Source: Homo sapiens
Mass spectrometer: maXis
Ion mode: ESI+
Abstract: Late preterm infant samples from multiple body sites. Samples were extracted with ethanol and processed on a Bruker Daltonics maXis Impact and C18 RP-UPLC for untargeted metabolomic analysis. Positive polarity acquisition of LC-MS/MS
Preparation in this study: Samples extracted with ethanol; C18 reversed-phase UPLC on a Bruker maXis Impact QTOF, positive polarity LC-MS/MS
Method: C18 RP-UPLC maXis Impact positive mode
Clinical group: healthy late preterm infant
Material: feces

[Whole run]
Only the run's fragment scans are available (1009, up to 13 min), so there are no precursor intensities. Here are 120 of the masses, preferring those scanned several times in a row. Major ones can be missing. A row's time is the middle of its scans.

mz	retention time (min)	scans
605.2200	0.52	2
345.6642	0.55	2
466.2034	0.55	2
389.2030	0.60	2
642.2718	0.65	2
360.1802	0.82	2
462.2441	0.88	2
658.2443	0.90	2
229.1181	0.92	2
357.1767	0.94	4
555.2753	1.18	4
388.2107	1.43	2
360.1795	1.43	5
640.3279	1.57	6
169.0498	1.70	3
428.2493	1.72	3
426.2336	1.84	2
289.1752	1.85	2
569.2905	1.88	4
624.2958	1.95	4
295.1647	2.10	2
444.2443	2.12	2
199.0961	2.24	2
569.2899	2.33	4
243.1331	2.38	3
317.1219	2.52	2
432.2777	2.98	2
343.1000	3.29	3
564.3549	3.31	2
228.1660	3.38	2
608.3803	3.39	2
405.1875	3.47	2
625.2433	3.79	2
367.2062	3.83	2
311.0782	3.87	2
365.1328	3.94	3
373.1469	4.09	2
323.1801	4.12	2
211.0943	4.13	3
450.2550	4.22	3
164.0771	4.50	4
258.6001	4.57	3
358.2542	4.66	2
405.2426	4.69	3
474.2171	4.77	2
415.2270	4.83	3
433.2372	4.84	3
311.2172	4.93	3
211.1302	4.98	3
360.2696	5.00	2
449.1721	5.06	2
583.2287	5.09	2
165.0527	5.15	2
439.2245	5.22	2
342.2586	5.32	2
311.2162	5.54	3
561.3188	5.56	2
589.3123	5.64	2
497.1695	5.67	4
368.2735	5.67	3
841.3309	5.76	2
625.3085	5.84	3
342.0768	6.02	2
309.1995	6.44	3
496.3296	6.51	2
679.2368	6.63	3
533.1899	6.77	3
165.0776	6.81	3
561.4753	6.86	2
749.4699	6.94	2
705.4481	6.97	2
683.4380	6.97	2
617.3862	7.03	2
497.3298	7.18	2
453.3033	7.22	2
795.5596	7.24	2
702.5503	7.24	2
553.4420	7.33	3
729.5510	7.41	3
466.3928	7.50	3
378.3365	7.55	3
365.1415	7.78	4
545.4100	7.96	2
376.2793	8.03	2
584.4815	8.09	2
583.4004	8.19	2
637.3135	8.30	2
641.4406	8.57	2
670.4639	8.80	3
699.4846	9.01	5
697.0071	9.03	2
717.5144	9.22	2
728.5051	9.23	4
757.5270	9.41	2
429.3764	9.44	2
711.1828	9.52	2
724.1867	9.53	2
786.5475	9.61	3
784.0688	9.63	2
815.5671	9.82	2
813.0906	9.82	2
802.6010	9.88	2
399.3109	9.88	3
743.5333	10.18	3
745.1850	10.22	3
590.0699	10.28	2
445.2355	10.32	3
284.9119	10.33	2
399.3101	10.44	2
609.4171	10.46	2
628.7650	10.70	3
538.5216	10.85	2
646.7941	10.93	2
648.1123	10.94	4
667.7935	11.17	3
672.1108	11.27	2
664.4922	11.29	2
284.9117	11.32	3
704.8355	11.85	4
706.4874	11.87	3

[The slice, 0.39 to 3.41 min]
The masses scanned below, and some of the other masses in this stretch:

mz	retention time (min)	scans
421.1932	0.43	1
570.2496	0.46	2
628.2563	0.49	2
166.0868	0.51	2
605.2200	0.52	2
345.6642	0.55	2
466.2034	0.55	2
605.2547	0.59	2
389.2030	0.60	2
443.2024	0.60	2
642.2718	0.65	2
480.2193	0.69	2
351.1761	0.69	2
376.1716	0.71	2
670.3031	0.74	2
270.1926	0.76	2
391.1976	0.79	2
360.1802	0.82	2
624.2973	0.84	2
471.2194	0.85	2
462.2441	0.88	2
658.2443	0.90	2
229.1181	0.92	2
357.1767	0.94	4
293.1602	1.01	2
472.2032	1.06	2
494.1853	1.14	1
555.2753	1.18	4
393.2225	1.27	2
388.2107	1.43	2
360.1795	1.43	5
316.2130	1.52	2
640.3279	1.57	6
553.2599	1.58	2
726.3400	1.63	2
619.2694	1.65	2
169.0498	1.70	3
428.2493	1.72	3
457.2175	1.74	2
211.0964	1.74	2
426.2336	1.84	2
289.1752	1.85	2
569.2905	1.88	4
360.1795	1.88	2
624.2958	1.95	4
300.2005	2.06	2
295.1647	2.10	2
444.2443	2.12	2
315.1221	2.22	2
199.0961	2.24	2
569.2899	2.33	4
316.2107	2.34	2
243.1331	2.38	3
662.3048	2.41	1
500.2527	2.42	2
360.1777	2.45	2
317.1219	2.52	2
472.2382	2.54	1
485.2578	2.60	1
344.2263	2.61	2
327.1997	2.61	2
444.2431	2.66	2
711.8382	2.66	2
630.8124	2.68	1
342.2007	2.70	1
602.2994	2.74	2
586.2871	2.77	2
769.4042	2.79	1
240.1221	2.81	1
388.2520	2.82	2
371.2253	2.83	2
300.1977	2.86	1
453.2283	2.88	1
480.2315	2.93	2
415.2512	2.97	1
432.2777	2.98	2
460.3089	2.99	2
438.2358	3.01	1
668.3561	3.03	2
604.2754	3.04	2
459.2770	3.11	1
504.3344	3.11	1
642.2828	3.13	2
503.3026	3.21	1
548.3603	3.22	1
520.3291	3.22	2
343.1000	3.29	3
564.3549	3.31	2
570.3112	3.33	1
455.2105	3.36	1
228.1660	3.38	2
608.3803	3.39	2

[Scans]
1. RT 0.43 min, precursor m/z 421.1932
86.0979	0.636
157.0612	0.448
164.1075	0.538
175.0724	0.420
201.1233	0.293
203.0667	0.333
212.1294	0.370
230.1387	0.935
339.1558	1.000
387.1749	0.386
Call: Ion C16H29N4O9+, likely [M+H]+ of C16H28N4O9; structure open.
Annotated peaks: 230.1387 C11H20NO4+ (C5H9N3O5 lost) | 212.1294 C11H18NO3+ | 203.0667 C7H11N2O5+ | 201.1233 C9H17N2O3+ | 175.0724 C6H11N2O4+ | 164.1075 C10H14NO+ | 157.0612 C6H9N2O3+ | 86.0979 C5H12N+

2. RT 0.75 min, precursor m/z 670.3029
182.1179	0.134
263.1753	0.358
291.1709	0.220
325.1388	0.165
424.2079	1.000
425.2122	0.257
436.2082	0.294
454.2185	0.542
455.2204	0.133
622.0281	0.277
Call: Ranked ion formulas (unconfirmed): C39H44NO9+ 0.34.

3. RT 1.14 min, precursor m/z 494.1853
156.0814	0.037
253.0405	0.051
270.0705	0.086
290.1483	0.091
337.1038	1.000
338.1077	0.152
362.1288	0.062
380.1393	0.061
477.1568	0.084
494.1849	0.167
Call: Tentative composition C19H29N5NaO9+.
Annotated peaks: 494.1849 C19H29N5NaO9+ (precursor) | 477.1568 C19H26N4NaO9+ (NH3 lost)

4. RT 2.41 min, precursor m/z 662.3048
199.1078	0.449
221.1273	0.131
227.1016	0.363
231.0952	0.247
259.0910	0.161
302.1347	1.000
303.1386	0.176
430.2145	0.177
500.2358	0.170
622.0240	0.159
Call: Unassigned.

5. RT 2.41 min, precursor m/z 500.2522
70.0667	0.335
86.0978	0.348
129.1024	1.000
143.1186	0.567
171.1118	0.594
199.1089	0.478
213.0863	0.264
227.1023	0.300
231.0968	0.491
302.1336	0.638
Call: Fragments with one fitting formula: 86.0978 C5H12N+, 70.0667 C4H8N+.

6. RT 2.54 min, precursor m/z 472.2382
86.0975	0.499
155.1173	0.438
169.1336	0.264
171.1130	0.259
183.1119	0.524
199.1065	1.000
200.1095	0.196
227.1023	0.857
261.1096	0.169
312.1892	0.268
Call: Tentative composition C20H34N5O8+.
Annotated peaks: 312.1892 C10H26N5O6+ (C10H8O2 lost) | 261.1096 C10H17N2O6+ | 227.1023 C10H15N2O4+ | 171.1130 C8H15N2O2+ | 169.1336 C9H17N2O+ | 155.1173 C8H15N2O+ | 86.0975 C5H12N+

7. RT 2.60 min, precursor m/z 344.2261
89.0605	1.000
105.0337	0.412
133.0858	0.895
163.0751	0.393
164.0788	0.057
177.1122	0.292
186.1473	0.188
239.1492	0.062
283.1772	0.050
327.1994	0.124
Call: Likely heptaethylene glycol, OCCOCCOCCOCCOCCOCCOCCO (C14H30O8, [M+NH4]+). Likely class: Organooxygen compounds.
Candidates for C14H30O8 [M+NH4]+, with the chance of each: 0.84 heptaethylene glycol, OCCOCCOCCOCCOCCOCCOCCO | 0.16 other
Annotated peaks: 327.1994 C14H31O8+ (NH3 lost) | 283.1772 C12H27O7+ (piece *OCCOCCOCCOCCOCCOCCO) | 239.1492 C10H23O6+ (piece *OCCOCCOCCOCCOCCO) | 186.1473 C10H20NO2+ | 177.1122 C8H17O4+ (piece *CCOCCOCCOCCO) | 163.0751 C10H11O2+ | 133.0858 C6H13O3+ (piece *CCOCCOCCO) | 105.0337 C7H5O+ | 89.0605 C4H9O2+ (piece *CCOCCO)

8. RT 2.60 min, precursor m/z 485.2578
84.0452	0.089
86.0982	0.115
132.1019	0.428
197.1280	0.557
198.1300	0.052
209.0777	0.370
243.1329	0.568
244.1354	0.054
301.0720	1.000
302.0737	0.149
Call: Tentative composition C22H37N4O8+. This scan alone may not settle the call.
Annotated peaks: 209.0777 C6H13N2O6+ | 197.1280 C10H17N2O2+ | 132.1019 C6H14NO2+ | 86.0982 C5H12N+ | 84.0452 C4H6NO+

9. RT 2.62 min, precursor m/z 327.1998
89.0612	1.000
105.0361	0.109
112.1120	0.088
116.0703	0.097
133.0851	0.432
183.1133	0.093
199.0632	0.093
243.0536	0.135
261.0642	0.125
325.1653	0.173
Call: Appears at about the same time as scan 7, and the two masses fit one molecule, C14H30O8, as [M+NH4]+ there and [M+H]+ here. Without that clue: Ion C18H31O3S+, likely [M+H]+ of C18H30O3S; structure open. This scan alone may not settle the call.
Annotated peaks: 105.0361 C4H9OS+

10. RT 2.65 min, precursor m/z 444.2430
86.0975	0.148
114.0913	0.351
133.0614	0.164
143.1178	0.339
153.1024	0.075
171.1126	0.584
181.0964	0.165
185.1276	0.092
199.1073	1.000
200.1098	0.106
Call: Ion C19H34N5O7+, likely [M+H]+ of C19H33N5O7; structure open.
Annotated peaks: 199.1073 C9H15N2O3+ | 171.1126 C8H15N2O2+ | 153.1024 C8H13N2O+ | 143.1178 C7H15N2O+ | 133.0614 C4H9N2O3+ | 114.0913 C6H12NO+ | 86.0975 C5H12N+

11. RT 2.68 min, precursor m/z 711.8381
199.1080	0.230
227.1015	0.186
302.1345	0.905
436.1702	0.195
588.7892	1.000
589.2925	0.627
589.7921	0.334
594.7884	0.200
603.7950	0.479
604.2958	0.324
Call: No annotation.

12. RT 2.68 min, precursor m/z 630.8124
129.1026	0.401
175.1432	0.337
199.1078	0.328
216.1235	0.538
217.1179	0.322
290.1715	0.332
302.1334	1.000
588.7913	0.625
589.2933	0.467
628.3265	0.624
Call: Unassigned.

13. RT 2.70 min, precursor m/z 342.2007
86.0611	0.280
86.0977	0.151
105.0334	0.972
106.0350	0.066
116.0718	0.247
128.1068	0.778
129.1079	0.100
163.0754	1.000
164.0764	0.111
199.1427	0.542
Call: Fragments with one fitting formula: 116.0718 C5H10NO2+, 86.0977 C5H12N+, 86.0611 C4H8NO+.

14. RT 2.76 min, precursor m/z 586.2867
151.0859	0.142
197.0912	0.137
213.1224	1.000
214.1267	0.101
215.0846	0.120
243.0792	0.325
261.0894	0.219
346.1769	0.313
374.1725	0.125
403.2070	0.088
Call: Ion C26H44N5O8S+, likely [M+H]+ of C26H43N5O8S; structure open. This scan alone may not settle the call.

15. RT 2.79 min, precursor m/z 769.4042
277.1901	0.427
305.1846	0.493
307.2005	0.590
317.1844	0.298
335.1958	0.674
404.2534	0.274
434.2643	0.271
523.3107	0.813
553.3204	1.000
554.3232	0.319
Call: Unknown.

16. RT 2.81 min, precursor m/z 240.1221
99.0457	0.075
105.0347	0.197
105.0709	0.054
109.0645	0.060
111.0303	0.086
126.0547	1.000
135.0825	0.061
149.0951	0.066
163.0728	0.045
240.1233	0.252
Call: Ion C12H18NO4+, likely [M+H]+ of C12H17NO4; structure open.
Annotated peaks: 240.1233 C12H18NO4+ (precursor) | 149.0951 C10H13O+ (C2H5NO3 lost) | 135.0825 C9H11O+ (C3H7NO3 lost) | 126.0547 C6H8NO2+ (C6H10O2 lost) | 109.0645 C7H9O+ (C5H9NO3 lost) | 105.0709 C8H9+ (C4H9NO4 lost) | 105.0347 C7H5O+ (C5H13NO3 lost) | 99.0457 C5H7O2+ (C7H11NO2 lost)

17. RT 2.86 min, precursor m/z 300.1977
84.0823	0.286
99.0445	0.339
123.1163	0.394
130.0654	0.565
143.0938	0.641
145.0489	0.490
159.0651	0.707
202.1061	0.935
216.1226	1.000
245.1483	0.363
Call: Fragments with one fitting formula: 84.0823 C5H10N+.

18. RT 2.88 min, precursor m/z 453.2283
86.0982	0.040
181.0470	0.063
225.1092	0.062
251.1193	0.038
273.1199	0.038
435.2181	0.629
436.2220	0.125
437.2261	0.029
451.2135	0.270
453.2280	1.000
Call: Tentative composition C19H34N4NaO7+. This ion alone may not settle the call.
Annotated peaks: 435.2181 C19H32N4NaO6+ (H2O lost) | 251.1193 C16H15N2O+ | 86.0982 C5H12N+

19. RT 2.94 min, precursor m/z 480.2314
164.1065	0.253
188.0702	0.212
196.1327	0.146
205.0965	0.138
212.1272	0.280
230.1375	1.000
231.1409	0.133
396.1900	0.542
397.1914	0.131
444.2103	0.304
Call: Ion C23H34N3O8+, likely [M+H]+ of C23H33N3O8; structure open. Likely class: Carboxylic acids and derivatives. This scan alone may not settle the call.
Candidates for C23H33N3O8 [M+H]+, with the chance of each: 0.12 CC(C)CC(NCC(=O)C(O)C(O)C(O)CO)C(=O)NC(Cc1c[nH]c2ccccc12)C(=O)O (in silico) | 0.04 CCC(C)C(NCC(=O)C(O)C(O)C(O)CO)C(=O)NC(Cc1c[nH]c2ccccc12)C(=O)O (in silico) | 0.84 other
Annotated peaks: 444.2103 C23H30N3O6+ (2 H2O lost) | 230.1375 C11H20NO4+ | 205.0965 C11H13N2O2+ | 196.1327 C11H18NO2+ | 188.0702 C11H10NO2+ | 164.1065 C10H14NO+

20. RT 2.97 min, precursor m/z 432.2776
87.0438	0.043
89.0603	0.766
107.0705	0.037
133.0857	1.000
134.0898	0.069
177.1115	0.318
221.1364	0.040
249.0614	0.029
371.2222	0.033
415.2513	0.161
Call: Likely Nonaethylene glycol, OCCOCCOCCOCCOCCOCCOCCOCCOCCO (C18H38O10, [M+NH4]+).
Candidates for C18H38O10 [M+NH4]+, with the chance of each: 0.79 Nonaethylene glycol, OCCOCCOCCOCCOCCOCCOCCOCCOCCO | 0.21 other
Annotated peaks: 415.2513 C18H39O10+ (NH3 lost) | 177.1115 C8H17O4+ (piece *CCOCCOCCOCCO) | 133.0857 C6H13O3+ (piece *CCOCCOCCO) | 89.0603 C4H9O2+ (piece *CCOCCO) | 87.0438 C4H7O2+

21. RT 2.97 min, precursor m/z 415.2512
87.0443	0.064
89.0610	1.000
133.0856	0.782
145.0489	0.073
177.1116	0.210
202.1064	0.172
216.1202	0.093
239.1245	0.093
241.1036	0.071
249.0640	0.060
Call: Comes out with scan 20, and the two masses fit one molecule, C18H38O10, as [M+NH4]+ there and [M+H]+ here. Likely Nonaethylene glycol, OCCOCCOCCOCCOCCOCCOCCOCCOCCO (C18H38O10, [M+H]+).
Candidates for C18H38O10 [M+H]+, with the chance of each: 0.74 Nonaethylene glycol, OCCOCCOCCOCCOCCOCCOCCOCCOCCO | 0.26 other
Annotated peaks: 177.1116 C8H17O4+ (piece *CCOCCOCCOCCO) | 145.0489 C6H9O4+ | 133.0856 C6H13O3+ (piece *CCOCCOCCO) | 89.0610 C4H9O2+ (piece *CCOCCO) | 87.0443 C4H7O2+

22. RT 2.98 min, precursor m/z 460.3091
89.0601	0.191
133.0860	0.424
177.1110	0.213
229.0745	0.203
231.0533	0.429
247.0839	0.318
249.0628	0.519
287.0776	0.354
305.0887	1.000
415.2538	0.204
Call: Tentative composition C20H46NO10+. This scan alone may not settle the call.

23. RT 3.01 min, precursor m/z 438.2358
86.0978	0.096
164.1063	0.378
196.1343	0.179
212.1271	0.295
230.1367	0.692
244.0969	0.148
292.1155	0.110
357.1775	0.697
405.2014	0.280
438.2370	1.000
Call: Tentative composition C25H32N3O4+.
Annotated peaks: 438.2370 C25H32N3O4+ (precursor) | 292.1155 C22H14N+ | 244.0969 C14H14NO3+ (C11H18N2O lost) | 212.1271 C11H18NO3+ | 196.1343 C11H18NO2+ | 164.1063 C10H14NO+ | 86.0978 C5H12N+

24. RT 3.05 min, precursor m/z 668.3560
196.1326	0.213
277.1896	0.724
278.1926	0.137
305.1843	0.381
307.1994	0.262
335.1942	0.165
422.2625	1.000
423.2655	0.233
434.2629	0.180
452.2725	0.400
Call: Ranked ion formulas (unconfirmed): C36H50N3O9+ 0.14.

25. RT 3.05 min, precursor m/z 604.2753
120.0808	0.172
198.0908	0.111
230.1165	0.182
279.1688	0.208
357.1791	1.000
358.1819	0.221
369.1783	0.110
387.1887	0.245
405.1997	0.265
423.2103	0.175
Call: Ranked ion formulas (unconfirmed): C31H42NO11+ 0.54. Top candidate: [M+H]+ of C31H41NO11. Assuming C31H42NO11+: fragment formulas: 387.1887 C15H31O11+, 369.1783 C15H29O10+, 357.1791 C14H29O10+, 230.1165 C14H16NO2+, 198.0908 C13H12NO+, 120.0808 C8H10N+.

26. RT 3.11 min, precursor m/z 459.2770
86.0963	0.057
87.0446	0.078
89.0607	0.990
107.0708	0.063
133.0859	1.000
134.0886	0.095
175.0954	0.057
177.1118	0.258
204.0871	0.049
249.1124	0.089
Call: Likely decaethylene glycol, OCCOCCOCCOCCOCCOCCOCCOCCOCCOCCO (C20H42O11, [M+H]+).
Candidates for C20H42O11 [M+H]+, with the chance of each: 0.88 decaethylene glycol, OCCOCCOCCOCCOCCOCCOCCOCCOCCOCCO | 0.12 other
Annotated peaks: 249.1124 C14H17O4+ | 177.1118 C8H17O4+ (piece *CCOCCOCCOCCO) | 175.0954 C8H15O4+ | 133.0859 C6H13O3+ (piece *CCOCCOCCO) | 107.0708 C4H11O3+ (piece *OCCOCCO) | 89.0607 C4H9O2+ (piece *CCOCCO) | 87.0446 C4H7O2+

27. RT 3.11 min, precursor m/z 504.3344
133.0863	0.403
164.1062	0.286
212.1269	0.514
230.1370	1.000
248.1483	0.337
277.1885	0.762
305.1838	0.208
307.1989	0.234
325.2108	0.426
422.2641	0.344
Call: The ion is C22H50NO11+. This scan alone may not settle the call.
Annotated peaks: 248.1483 C11H22NO5+ | 230.1370 C11H20NO4+ | 212.1269 C11H18NO3+ | 164.1062 C10H14NO+ | 133.0863 C6H13O3+

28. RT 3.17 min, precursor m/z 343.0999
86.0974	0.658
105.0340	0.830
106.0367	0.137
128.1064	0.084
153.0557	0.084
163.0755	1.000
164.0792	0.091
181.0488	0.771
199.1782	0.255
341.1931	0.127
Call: Losses from the precursor: C6H10O5 to 181.0488. Fragments with one fitting formula: 86.0974 C5H12N+.

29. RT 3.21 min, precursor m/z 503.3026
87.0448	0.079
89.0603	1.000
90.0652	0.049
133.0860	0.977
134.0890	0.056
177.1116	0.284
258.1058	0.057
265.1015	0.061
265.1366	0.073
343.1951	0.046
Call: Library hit: undecaethylene glycol; C22H46O12; [M+H]+; OCCOCCOCCOCCOCCOCCOCCOCCOCCOCCOCCO.
Annotated peaks: 177.1116 C8H17O4+ (piece *CCOCCOCCOCCO) | 133.0860 C6H13O3+ (piece *CCOCCOCCO) | 89.0603 C4H9O2+ (piece *CCOCCO) | 87.0448 C4H7O2+

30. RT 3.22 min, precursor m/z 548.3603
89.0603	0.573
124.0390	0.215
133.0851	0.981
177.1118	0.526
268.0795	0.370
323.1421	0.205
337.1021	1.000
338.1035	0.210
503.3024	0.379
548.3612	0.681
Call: Tentative composition C24H54NO12+.
Annotated peaks: 548.3612 C24H54NO12+ (precursor) | 503.3024 C22H47O12+ (C2H7N lost) | 177.1118 C8H17O4+ | 133.0851 C6H13O3+ | 89.0603 C4H9O2+

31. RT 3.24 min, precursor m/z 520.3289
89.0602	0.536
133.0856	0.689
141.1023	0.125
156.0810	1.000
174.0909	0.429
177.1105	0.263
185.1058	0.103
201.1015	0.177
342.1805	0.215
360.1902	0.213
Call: Comes out with scan 29, and together they fit one molecule, C22H46O12, as [M+H]+ there and [M+NH4]+ here. The ion is then C22H50NO12+.
Annotated peaks: 360.1902 C13H30NO10+ (C9H20O2 lost) | 174.0909 C11H12NO+ | 156.0810 C11H10N+ | 133.0856 C6H13O3+ | 89.0602 C4H9O2+

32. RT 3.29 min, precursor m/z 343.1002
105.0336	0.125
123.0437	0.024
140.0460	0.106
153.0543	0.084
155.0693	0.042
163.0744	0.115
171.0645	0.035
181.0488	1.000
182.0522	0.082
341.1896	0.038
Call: [M+H-H2O]+ of C15H20O10; a weak lead is COc1cc(C(=O)OCC2OC(O)C(O)C(O)C2O)cc(OC)c1O or something close to it.
Candidates for C15H20O10 [M+H-H2O]+, with the chance of each: 0.42 COc1cc(C(=O)OCC2OC(O)C(O)C(O)C2O)cc(OC)c1O | 0.08 Benzoic acid + 1O, 2MeO, O-Hex, COc1cc(C(=O)OC2OC(CO)C(O)C(O)C2O)cc(OC)c1O | 0.03 COc1cc(C(=O)OC2C(O)OC(CO)C(O)C2O)cc(OC)c1O | 0.03 COc1cc(C(=O)OC2C(O)C(O)OC(CO)C2O)cc(OC)c1O (in silico) | 0.44 other
Annotated peaks: 181.0488 C9H9O4+ (C6H10O5 lost) | 163.0744 C10H11O2+ (C5H8O7 lost) | 155.0693 C8H11O3+ (C7H8O6 lost) | 153.0543 C8H9O3+ (C7H10O6 lost) | 105.0336 C7H5O+

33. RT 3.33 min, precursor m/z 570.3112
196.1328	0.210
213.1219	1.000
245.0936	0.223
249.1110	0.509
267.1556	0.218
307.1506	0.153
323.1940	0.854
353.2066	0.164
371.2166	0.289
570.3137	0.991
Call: No confident match or formula.

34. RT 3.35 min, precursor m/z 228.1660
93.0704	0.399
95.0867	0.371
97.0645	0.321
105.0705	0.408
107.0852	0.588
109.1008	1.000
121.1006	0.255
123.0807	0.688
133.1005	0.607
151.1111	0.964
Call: Ion C13H23O3+, likely [M+H]+ of C13H22O3; structure open. The selected precursor is its M+1 isotope peak.

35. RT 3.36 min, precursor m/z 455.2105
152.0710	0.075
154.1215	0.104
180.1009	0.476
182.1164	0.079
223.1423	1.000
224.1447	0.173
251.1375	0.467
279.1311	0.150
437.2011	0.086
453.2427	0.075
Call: Ranked ion formulas (unconfirmed): C24H31N4O3S+ 0.08.

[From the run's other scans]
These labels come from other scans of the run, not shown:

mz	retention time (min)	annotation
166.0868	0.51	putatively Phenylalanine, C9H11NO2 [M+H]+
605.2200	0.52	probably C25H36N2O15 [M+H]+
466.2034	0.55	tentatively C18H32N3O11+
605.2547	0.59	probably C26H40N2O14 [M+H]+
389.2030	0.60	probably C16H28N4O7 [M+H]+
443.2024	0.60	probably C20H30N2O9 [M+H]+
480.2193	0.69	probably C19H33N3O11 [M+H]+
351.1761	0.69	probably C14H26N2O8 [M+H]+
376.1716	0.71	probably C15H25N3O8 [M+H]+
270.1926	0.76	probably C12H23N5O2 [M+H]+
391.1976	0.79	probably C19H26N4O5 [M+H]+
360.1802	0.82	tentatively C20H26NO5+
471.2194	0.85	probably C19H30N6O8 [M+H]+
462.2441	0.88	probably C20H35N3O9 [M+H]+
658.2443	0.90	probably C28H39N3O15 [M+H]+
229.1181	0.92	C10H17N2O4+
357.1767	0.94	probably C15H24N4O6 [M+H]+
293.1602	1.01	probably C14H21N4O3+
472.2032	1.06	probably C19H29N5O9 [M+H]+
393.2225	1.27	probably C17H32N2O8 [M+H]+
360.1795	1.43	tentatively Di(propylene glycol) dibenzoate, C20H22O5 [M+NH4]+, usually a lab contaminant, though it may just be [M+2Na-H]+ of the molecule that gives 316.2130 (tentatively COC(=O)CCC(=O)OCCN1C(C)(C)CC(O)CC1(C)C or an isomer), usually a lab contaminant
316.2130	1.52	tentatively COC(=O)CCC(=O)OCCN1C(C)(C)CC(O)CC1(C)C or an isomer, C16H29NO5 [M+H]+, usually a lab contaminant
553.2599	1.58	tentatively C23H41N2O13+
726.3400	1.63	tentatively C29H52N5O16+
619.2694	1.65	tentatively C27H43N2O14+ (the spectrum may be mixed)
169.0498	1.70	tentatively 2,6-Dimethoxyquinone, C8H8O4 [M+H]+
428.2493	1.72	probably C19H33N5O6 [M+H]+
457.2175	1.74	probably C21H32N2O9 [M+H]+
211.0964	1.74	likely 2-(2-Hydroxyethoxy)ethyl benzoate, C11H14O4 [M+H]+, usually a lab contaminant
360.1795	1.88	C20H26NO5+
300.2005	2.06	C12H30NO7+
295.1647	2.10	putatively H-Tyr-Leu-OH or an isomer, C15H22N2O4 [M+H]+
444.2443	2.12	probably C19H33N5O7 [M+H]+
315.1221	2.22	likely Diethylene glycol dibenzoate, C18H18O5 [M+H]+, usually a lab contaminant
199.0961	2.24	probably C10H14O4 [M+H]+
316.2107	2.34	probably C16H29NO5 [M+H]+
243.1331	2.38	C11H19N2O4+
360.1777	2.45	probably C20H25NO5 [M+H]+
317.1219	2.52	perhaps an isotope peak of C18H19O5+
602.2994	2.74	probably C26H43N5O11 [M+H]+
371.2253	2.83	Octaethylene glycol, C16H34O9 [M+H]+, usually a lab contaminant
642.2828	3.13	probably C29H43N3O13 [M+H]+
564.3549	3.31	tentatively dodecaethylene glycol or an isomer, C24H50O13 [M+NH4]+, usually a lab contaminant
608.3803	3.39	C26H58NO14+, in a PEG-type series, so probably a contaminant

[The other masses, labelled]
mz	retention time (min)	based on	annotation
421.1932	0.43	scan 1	probably C16H28N4O9 [M+H]+
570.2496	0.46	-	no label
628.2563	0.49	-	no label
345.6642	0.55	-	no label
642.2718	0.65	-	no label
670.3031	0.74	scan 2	no label
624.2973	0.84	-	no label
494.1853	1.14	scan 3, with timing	probably [M+Na]+ of the molecule that gives 472.2032 (C19H29N5O9)
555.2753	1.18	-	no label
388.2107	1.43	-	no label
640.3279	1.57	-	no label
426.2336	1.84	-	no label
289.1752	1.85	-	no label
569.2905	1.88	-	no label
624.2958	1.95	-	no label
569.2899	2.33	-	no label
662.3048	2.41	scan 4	no label
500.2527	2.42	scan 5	no label
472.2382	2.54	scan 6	tentatively C20H34N5O8+
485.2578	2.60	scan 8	tentatively C22H37N4O8+
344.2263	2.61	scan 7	likely heptaethylene glycol, C14H30O8 [M+NH4]+, usually a lab contaminant
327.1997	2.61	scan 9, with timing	probably C18H30O3S [M+H]+, though it may just be [M+H]+ of the molecule that gives 344.2263 (likely heptaethylene glycol), usually a lab contaminant
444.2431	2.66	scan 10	probably C19H33N5O7 [M+H]+
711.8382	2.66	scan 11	no label
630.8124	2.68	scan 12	no label
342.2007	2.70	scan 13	no label
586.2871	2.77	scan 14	probably C26H43N5O8S [M+H]+
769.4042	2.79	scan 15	no label
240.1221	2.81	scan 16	probably C12H17NO4 [M+H]+
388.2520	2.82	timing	probably [M+NH4]+ of the molecule that gives 371.2253 (Octaethylene glycol), usually a lab contaminant
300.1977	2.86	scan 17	no label
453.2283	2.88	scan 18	tentatively C19H34N4NaO7+
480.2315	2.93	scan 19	probably C23H33N3O8 [M+H]+
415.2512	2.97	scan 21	likely Nonaethylene glycol, C18H38O10 [M+H]+, usually a lab contaminant
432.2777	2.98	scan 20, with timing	probably [M+NH4]+ of the molecule that gives 415.2512 (likely Nonaethylene glycol), usually a lab contaminant
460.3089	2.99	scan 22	tentatively C20H46NO10+
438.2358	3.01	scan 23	tentatively C25H32N3O4+
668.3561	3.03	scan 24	no label
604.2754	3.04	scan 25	no label
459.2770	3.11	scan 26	likely decaethylene glycol, C20H42O11 [M+H]+, usually a lab contaminant
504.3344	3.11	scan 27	probably C22H50NO11+
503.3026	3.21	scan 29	putatively undecaethylene glycol, C22H46O12 [M+H]+, usually a lab contaminant
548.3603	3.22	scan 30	tentatively C24H54NO12+
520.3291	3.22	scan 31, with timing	probably [M+NH4]+ of the molecule that gives 503.3026 (putatively undecaethylene glycol), usually a lab contaminant
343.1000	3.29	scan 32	tentatively COc1cc(C(=O)OCC2OC(O)C(O)C(O)C2O)cc(OC)c1O or an isomer, C15H20O10 [M+H-H2O]+
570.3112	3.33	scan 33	no label
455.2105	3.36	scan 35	no label
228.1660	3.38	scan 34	perhaps an isotope peak of C13H23O3+

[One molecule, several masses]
- At 1.06 min, 2 masses probably come from one molecule, C19H29N5O9: 472.2032 [M+H]+ and 494.1853 [M+Na]+.
- At 2.83 min, 2 masses probably come from one molecule, Octaethylene glycol (C16H34O9), usually a lab contaminant: 371.2253 [M+H]+ and 388.2520 [M+NH4]+.
- At 2.97 min, 2 masses probably come from one molecule, likely Nonaethylene glycol (C18H38O10), usually a lab contaminant: 415.2512 [M+H]+ and 432.2777 [M+NH4]+.
- At 3.21 min, 2 masses probably come from one molecule, putatively undecaethylene glycol (C22H46O12), usually a lab contaminant: 503.3026 [M+H]+ and 520.3291 [M+NH4]+.